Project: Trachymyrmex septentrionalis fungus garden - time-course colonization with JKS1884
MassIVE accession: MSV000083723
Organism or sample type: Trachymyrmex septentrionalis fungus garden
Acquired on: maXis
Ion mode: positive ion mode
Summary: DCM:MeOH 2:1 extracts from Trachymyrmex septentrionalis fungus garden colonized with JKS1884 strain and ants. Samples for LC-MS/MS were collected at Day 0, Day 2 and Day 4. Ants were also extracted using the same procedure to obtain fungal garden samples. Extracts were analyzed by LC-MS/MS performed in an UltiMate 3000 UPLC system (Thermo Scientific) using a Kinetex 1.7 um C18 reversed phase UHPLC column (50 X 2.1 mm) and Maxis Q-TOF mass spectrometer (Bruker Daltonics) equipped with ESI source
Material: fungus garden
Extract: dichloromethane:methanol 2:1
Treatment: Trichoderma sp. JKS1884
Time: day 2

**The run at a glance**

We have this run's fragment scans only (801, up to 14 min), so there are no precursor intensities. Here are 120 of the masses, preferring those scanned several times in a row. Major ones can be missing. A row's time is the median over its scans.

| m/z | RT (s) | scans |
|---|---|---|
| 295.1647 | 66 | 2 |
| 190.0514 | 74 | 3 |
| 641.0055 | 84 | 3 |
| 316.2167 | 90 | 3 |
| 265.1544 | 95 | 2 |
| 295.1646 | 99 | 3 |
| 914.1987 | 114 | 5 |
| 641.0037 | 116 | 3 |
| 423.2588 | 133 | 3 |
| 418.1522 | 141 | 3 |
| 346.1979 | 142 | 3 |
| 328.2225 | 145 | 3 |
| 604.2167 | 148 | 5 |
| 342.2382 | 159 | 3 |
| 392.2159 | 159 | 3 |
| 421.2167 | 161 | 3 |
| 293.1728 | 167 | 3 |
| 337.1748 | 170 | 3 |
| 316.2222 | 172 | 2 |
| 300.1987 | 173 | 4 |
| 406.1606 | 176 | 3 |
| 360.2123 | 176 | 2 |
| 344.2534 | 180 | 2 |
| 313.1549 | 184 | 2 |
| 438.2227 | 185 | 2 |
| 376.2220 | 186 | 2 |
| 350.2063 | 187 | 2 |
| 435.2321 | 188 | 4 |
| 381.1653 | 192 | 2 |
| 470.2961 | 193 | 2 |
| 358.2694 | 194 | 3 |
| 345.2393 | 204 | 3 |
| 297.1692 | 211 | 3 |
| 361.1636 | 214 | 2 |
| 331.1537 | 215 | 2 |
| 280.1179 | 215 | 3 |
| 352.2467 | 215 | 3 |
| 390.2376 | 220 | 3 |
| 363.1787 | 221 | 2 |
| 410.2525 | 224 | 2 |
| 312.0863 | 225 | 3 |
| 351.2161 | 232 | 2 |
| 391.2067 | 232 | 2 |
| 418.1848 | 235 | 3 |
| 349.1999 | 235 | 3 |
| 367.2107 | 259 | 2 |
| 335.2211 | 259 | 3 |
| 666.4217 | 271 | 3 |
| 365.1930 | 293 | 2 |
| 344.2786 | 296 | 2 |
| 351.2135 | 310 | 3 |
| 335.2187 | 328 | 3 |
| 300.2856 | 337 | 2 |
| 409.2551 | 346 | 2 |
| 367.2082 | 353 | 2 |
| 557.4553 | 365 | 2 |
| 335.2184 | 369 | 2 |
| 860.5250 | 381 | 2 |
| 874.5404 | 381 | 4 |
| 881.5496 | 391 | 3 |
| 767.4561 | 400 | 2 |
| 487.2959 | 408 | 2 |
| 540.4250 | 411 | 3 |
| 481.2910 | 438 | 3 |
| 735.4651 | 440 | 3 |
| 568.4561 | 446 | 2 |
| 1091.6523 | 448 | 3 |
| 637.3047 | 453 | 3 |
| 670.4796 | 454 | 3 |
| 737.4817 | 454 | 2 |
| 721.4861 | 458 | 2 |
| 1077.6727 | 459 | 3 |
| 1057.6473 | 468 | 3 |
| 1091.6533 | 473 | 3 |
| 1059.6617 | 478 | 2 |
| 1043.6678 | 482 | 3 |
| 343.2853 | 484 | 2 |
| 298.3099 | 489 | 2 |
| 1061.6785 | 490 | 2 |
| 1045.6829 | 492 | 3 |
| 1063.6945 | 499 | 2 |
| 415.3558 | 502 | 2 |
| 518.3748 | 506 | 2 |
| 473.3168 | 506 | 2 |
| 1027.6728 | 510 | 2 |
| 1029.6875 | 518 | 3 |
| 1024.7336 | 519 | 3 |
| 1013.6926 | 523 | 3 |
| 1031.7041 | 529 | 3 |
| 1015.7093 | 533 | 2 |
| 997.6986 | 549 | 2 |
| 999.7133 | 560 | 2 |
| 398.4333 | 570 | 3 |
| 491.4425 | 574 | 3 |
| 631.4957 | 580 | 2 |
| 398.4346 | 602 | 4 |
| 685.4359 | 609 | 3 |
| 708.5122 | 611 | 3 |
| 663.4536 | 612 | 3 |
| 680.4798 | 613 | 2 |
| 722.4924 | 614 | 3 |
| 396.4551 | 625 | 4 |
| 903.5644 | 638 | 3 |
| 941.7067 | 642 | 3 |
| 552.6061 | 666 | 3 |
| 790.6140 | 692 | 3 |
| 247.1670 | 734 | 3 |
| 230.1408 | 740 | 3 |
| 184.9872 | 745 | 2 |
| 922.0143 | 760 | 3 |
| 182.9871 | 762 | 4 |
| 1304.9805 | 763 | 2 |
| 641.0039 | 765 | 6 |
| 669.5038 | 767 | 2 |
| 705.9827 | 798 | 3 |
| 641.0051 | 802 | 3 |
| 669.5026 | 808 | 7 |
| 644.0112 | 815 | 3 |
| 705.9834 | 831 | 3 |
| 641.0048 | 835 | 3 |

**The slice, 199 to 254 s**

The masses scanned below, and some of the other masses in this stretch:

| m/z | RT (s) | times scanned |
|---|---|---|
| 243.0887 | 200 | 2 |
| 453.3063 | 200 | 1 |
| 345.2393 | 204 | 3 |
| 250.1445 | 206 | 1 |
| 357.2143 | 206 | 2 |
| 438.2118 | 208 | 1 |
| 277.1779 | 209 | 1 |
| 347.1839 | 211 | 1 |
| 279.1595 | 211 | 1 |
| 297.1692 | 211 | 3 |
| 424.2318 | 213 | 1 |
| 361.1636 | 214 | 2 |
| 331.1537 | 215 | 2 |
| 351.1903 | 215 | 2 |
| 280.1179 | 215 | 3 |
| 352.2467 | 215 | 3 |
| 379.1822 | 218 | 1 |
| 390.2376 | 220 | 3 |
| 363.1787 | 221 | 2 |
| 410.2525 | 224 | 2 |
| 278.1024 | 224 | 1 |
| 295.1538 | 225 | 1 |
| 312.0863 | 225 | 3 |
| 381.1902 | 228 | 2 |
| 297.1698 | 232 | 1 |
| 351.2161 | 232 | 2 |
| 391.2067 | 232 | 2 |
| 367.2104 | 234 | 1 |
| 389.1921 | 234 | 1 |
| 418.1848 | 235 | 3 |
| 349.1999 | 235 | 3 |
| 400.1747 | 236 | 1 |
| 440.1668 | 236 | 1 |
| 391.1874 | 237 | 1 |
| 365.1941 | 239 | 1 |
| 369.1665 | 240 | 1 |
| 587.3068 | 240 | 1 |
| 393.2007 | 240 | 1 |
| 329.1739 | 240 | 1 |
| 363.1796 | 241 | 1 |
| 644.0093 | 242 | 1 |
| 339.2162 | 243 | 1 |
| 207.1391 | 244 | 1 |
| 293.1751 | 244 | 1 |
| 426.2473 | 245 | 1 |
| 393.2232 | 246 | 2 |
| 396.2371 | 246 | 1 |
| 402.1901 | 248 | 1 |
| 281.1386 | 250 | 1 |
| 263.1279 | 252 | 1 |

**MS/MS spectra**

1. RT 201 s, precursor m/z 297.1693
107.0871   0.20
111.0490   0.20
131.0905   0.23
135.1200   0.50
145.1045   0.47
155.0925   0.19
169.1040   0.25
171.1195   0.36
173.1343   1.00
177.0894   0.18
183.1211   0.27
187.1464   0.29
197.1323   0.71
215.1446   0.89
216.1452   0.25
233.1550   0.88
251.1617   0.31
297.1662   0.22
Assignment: Ion formula C16H25O5+; adduct and structure open. A better scan would help confirm this.

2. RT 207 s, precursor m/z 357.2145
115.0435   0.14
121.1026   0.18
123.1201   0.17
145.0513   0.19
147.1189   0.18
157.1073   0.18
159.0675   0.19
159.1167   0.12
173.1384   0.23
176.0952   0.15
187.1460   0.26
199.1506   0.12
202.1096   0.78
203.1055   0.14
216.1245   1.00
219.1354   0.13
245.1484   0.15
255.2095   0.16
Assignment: Ion formula probably C16H29N4O5+. This spectrum alone may not be enough to confirm it. (p = 0.75).
Peaks: 121.1026: C9H13+; 159.0675: C8H7N4+; 159.1167: C12H15+; 176.0952: C10H12N2O+•; 187.1460: C9H19N2O2+; 202.1096: C9H16NO4+; 216.1245: C10H18NO4+; 219.1354: C9H19N2O4+; 255.2095: C14H27N2O2+
Ranked candidates for C16H28N4O5 [M+H]+: CC(C)CC(NC(=O)C(C)NC(=O)CNC(=O)C1CCCN1)C(=O)O (in silico), p=0.08; CCC(C)C(NC(=O)C(C)NC(=O)CNC(=O)C1CCCN1)C(=O)O (in silico), p=0.04; something else, p=0.88

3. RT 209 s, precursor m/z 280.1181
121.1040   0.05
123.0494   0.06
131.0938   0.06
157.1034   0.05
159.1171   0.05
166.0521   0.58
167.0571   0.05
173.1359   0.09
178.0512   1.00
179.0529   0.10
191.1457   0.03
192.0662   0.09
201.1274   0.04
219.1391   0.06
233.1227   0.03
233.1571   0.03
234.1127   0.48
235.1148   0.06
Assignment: Ion formula probably C14H18NO5+. A better scan would help confirm this. (p = 0.77).
Peaks: 159.1171: C12H15+; 178.0512: C9H8NO3+; 192.0662: C10H10NO3+; 234.1127: C13H16NO3+

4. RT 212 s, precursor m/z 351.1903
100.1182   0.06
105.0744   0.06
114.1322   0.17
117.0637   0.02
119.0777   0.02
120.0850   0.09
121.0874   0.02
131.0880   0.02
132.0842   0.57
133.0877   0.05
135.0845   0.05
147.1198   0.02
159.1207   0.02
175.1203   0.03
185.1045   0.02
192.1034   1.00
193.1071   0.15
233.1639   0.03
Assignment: Ion formula probably C18H27N2O5+. A better scan would help confirm this. (p = 0.83).
Peaks: 192.1034: C11H14NO2+

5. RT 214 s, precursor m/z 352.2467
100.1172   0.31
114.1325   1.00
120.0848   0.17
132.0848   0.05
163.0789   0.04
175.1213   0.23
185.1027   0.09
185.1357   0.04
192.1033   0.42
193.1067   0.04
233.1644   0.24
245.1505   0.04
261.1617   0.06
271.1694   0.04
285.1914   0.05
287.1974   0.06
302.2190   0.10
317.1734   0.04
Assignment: Ion formula probably C20H34NO4+. A better scan would help confirm this. Much of the strong signal is not assigned to this ion.

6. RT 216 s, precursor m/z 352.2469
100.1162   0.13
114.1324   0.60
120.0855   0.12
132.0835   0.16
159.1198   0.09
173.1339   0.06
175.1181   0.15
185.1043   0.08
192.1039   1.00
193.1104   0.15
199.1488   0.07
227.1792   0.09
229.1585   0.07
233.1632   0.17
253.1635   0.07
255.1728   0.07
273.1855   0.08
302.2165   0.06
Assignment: Ion formula C20H34NO4+; adduct and structure open. A better scan would help confirm this. (p = 0.91).
Peaks: 173.1339: C13H17+; 192.1039: C11H14NO2+; 193.1104: C11H15NO2+•; 227.1792: C17H23+; 273.1855: C18H25O2+

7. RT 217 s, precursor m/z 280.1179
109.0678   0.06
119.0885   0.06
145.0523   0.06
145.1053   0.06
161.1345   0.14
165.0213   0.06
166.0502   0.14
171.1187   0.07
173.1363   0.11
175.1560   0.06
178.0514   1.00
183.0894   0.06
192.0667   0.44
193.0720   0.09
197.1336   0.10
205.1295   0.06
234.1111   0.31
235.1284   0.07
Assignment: Likely formula C14H17NO5 ([M+H]+, ion C14H18NO5+). (p = 0.79).
Peaks: 166.0502: C8H8NO3+; 171.1187: C13H15+; 178.0514: C9H8NO3+; 192.0667: C10H10NO3+

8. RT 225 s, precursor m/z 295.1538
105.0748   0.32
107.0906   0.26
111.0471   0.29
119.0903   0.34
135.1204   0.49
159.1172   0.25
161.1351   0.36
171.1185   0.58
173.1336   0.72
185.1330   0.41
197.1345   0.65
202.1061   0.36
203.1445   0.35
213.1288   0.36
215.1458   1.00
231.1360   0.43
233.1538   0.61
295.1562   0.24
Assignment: Small ions: 173.1336 C13H17+, 171.1185 C13H15+, 159.1172 C12H15+.

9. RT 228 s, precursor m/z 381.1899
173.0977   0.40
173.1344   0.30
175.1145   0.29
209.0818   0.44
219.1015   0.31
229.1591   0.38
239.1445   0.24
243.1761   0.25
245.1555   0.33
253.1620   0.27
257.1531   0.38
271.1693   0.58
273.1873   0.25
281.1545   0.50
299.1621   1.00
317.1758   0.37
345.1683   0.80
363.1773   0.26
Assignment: Likely formula C20H28O7 ([M+H]+, ion C20H29O7+). (p = 0.96).
Peaks: 173.0977: C12H13O+; 173.1344: C13H17+; 209.0818: C11H13O4+; 219.1015: C13H15O3+; 229.1591: C16H21O+; 239.1445: C17H19O+; 243.1761: C17H23O+; 245.1555: C16H21O2+; 271.1693: C18H23O2+; 273.1873: C18H25O2+; 281.1545: C19H21O2+; 317.1758: C19H25O4+

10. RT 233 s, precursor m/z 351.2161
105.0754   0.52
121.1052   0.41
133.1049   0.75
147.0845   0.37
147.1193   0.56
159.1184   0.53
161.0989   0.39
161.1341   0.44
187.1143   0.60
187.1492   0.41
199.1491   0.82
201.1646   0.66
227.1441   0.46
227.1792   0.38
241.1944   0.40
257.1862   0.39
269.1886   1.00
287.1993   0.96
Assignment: Ion formula C20H31O5+; adduct and structure open. A better scan would help confirm this.

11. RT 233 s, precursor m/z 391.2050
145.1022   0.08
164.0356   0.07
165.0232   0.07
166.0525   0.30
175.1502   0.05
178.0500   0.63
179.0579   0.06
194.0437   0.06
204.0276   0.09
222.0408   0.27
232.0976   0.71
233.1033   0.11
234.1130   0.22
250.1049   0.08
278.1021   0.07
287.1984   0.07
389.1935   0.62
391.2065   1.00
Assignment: Small ions: 145.1022 C11H13+.

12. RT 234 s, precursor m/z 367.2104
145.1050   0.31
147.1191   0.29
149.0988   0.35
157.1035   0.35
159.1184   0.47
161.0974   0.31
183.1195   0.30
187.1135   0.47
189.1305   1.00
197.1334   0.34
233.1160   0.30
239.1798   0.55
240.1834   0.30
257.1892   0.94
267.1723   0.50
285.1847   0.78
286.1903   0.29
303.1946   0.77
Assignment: Ion formula C20H31O6+; adduct and structure open. A better scan would help confirm this.

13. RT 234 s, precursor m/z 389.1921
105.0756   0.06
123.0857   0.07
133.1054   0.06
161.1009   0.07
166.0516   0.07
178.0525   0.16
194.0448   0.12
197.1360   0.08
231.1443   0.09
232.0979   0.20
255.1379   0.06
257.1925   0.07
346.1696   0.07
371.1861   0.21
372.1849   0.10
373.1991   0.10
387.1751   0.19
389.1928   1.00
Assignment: Ion formula probably C20H30NaO6+. A better scan would help confirm this.

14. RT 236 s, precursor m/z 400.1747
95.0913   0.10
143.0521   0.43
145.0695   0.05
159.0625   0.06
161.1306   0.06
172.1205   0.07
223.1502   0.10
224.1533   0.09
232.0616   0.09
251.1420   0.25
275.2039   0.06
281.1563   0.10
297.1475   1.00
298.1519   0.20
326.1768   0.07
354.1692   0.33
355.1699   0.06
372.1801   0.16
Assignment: Ion formula C22H26NO6+; adduct and structure open. A better scan would help confirm this.

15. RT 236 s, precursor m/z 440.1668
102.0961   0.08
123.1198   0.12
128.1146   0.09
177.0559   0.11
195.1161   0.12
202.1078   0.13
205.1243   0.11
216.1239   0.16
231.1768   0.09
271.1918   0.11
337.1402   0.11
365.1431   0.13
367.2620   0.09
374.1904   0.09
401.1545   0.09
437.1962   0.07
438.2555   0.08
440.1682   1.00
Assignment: Ion formula C22H27NNaO7+; adduct and structure open. Another ion of the same compound would help confirm this.

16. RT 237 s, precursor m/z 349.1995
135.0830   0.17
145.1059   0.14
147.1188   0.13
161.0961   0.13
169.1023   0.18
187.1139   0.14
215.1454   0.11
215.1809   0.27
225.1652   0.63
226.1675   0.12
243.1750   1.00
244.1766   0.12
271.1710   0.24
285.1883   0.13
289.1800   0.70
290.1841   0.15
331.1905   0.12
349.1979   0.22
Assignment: Likely formula C20H28O5 ([M+H]+, ion C20H29O5+). (p = 0.89).
Peaks: 161.0961: C11H13O+; 169.1023: C13H13+; 187.1139: C13H15O+; 215.1454: C15H19O+; 215.1809: C16H23+; 225.1652: C17H21+; 243.1750: C17H23O+; 271.1710: C18H23O2+; 285.1883: C19H25O2+; 289.1800: C18H25O3+; 331.1905: C20H27O4+
Ranked candidates for C20H28O5 [M+H]+: CC(=O)OC1CCC2(C)C(C1)CC1OC3OC(=O)C4(C)CCC2C1C34, p=0.18; something else, p=0.82

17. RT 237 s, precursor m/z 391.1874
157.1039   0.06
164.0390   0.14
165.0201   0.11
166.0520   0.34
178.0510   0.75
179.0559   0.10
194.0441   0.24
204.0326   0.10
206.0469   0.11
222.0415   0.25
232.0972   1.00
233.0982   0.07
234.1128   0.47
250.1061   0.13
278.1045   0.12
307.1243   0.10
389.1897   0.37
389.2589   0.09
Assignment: Ion formula probably C20H27N2O6+. (p = 0.53).
Peaks: 165.0201: C8H5O4+; 178.0510: C9H8NO3+; 206.0469: C10H8NO4+; 222.0415: C10H8NO5+; 232.0972: C13H14NO3+; 234.1128: C13H16NO3+; 278.1045: C14H16NO5+

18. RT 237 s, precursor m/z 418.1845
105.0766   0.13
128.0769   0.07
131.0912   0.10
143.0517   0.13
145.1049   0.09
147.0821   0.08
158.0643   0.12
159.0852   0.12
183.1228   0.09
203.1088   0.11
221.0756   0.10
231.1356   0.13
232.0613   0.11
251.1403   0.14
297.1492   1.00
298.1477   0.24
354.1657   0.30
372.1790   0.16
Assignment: Ion formula probably C22H28NO7+. A better scan would help confirm this.

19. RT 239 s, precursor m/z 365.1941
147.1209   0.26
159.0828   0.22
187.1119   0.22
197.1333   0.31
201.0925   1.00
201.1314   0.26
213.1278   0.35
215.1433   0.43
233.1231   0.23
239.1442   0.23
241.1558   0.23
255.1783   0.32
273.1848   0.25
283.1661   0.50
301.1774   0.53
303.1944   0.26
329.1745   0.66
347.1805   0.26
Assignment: Likely formula C20H28O6 ([M+H]+, ion C20H29O6+).

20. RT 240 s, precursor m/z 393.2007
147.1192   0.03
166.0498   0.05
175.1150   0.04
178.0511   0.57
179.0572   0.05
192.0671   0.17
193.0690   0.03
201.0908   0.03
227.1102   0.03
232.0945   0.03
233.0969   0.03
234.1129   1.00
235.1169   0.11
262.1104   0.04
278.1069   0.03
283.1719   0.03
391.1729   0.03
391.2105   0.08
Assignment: Ion formula probably C20H29N2O6+. (p = 0.66).
Peaks: 166.0498: C8H8NO3+; 178.0511: C9H8NO3+; 192.0671: C10H10NO3+; 234.1129: C13H16NO3+

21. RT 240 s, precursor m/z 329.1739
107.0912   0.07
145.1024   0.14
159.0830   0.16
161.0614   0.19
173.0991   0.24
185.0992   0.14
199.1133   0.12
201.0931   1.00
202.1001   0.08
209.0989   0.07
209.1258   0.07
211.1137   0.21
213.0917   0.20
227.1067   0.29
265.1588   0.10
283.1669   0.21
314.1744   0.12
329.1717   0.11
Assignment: Likely formula C20H24O4 ([M+H]+, ion C20H25O4+). (p = 0.84). Likely class: Prenol lipids.
Peaks: 145.1024: C11H13+; 161.0614: C10H9O2+; 199.1133: C14H15O+; 201.0931: C13H13O2+; 211.1137: C15H15O+; 213.0917: C14H13O2+; 227.1067: C15H15O2+; 265.1588: C19H21O+
Ranked candidates for C20H24O4 [M+H]+: CC1OC(=O)c2cc3c(cc21)CCC1C(C)(C(=O)O)CCCC31C, p=0.10; something else, p=0.90

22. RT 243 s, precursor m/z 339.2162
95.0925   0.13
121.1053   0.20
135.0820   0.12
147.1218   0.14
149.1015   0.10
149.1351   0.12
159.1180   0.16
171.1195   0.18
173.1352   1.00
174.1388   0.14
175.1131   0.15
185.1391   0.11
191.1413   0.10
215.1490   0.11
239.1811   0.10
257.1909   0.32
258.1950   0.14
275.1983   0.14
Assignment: Ion formula C19H31O5+; adduct and structure open. Another ion of the same compound would help confirm this. Much of the strong signal is not assigned to this ion.

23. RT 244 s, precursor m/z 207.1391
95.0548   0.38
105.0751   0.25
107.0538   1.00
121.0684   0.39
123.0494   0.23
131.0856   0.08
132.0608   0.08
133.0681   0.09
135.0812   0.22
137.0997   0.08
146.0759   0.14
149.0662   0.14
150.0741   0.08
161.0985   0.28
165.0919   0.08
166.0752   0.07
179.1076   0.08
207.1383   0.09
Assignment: Mass differences fit C2H6O to 161.0985. Small ions: 131.0856 C10H11+.

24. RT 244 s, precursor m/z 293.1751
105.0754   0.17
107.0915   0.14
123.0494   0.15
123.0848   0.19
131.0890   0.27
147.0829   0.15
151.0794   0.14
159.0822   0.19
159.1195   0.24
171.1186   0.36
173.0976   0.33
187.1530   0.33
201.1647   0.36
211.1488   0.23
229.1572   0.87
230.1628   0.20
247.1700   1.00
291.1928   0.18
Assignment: Ion formula probably C17H25O4+. A better scan would help confirm this.

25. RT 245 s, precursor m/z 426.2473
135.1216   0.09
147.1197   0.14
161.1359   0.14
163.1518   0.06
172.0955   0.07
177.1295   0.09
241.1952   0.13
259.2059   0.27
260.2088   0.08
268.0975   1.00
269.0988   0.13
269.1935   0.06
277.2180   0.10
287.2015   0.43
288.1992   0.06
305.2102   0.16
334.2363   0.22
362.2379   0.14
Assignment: Ion formula probably C22H36NO7+. A better scan would help confirm this. Much of the strong signal is not assigned to this ion.

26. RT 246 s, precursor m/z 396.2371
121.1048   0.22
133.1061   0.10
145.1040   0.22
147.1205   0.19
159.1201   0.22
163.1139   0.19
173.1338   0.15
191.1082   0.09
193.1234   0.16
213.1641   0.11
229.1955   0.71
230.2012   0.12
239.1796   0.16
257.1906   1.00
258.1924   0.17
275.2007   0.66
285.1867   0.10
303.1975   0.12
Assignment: Ion formula probably C21H34NO6+. (p = 0.85).
Peaks: 173.1338: C13H17+; 191.1082: C12H15O2+; 193.1234: C12H17O2+; 213.1641: C16H21+; 229.1955: C17H25+; 239.1796: C18H23+; 257.1906: C18H25O+; 275.2007: C18H27O2+; 285.1867: C19H25O2+; 303.1975: C19H27O3+

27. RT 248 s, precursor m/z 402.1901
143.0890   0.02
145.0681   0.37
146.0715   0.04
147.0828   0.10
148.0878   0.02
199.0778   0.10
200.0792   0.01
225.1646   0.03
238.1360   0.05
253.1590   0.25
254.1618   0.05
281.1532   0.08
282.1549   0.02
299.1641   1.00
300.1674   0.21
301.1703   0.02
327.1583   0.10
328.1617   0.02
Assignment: Ion formula probably C22H28NO6+. A better scan would help confirm this. (p = 0.73).
Peaks: 253.1590: C18H21O+; 281.1532: C19H21O2+; 299.1641: C19H23O3+

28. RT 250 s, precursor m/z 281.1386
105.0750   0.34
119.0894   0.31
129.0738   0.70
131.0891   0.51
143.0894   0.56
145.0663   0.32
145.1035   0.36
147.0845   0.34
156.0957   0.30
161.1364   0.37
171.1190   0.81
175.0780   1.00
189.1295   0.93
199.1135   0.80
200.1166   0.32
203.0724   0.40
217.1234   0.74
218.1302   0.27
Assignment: Ion formula probably C15H21O5+. A better scan would help confirm this. Much of the strong signal is not assigned to this ion.

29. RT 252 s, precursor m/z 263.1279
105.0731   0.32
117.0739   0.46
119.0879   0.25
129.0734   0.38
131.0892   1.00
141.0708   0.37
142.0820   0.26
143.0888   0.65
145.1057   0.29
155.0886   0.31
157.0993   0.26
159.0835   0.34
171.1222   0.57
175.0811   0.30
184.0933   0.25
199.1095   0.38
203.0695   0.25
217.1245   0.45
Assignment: Ion formula probably C15H19O4+. Another ion of the same compound would help confirm this. Much of the strong signal is not assigned to this ion.

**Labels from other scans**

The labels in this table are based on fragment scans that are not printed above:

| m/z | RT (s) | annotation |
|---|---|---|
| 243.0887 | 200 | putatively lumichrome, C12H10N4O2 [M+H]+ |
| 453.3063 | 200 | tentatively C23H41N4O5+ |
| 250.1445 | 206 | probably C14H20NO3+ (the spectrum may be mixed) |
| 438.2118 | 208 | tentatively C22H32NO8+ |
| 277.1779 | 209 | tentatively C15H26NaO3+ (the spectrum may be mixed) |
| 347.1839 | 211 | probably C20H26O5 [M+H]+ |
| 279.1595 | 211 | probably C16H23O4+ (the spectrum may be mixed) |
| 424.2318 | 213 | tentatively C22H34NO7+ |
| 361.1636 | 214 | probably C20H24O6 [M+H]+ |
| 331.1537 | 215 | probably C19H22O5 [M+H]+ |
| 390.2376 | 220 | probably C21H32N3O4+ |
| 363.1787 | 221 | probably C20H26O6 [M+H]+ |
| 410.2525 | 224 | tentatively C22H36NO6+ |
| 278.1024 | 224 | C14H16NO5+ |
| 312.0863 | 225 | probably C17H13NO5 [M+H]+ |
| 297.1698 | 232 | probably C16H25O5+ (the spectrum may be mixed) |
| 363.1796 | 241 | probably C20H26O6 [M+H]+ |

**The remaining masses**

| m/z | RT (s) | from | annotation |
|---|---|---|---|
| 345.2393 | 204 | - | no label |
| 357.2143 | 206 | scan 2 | tentatively C16H29N4O5+ |
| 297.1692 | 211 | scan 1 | probably C16H25O5+ |
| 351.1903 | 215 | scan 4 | tentatively C18H27N2O5+ |
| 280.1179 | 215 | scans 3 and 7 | probably C14H17NO5 [M+H]+ |
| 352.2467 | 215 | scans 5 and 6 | tentatively C20H34NO4+ (the spectrum may be mixed) |
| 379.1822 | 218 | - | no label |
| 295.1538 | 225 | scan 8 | no label |
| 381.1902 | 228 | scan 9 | probably C20H28O7 [M+H]+ |
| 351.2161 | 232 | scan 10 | probably C20H31O5+ |
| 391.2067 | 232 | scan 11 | no label |
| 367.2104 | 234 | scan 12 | probably C20H31O6+ |
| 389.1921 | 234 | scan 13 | tentatively C20H30NaO6+ |
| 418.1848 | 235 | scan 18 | tentatively C22H28NO7+ |
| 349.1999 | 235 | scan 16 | probably C20H28O5 [M+H]+ |
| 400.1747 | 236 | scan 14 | probably C22H26NO6+ |
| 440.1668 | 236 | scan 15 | probably C22H27NNaO7+ |
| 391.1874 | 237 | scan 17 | tentatively C20H27N2O6+ |
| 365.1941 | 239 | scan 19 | probably C20H28O6 [M+H]+ |
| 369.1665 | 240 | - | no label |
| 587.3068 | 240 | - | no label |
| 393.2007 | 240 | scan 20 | tentatively C20H29N2O6+ |
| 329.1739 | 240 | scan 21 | probably C20H24O4 [M+H]+ |
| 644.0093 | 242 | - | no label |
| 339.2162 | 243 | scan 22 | probably C19H31O5+ (the spectrum may be mixed) |
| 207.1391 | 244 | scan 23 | no label |
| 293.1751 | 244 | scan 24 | tentatively C17H25O4+ |
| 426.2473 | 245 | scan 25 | tentatively C22H36NO7+ (the spectrum may be mixed) |
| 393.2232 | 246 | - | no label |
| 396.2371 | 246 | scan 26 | tentatively C21H34NO6+ |
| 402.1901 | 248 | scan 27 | tentatively C22H28NO6+ |
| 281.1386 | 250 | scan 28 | tentatively C15H21O5+ (the spectrum may be mixed) |
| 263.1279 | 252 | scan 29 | tentatively C15H19O4+ (the spectrum may be mixed) |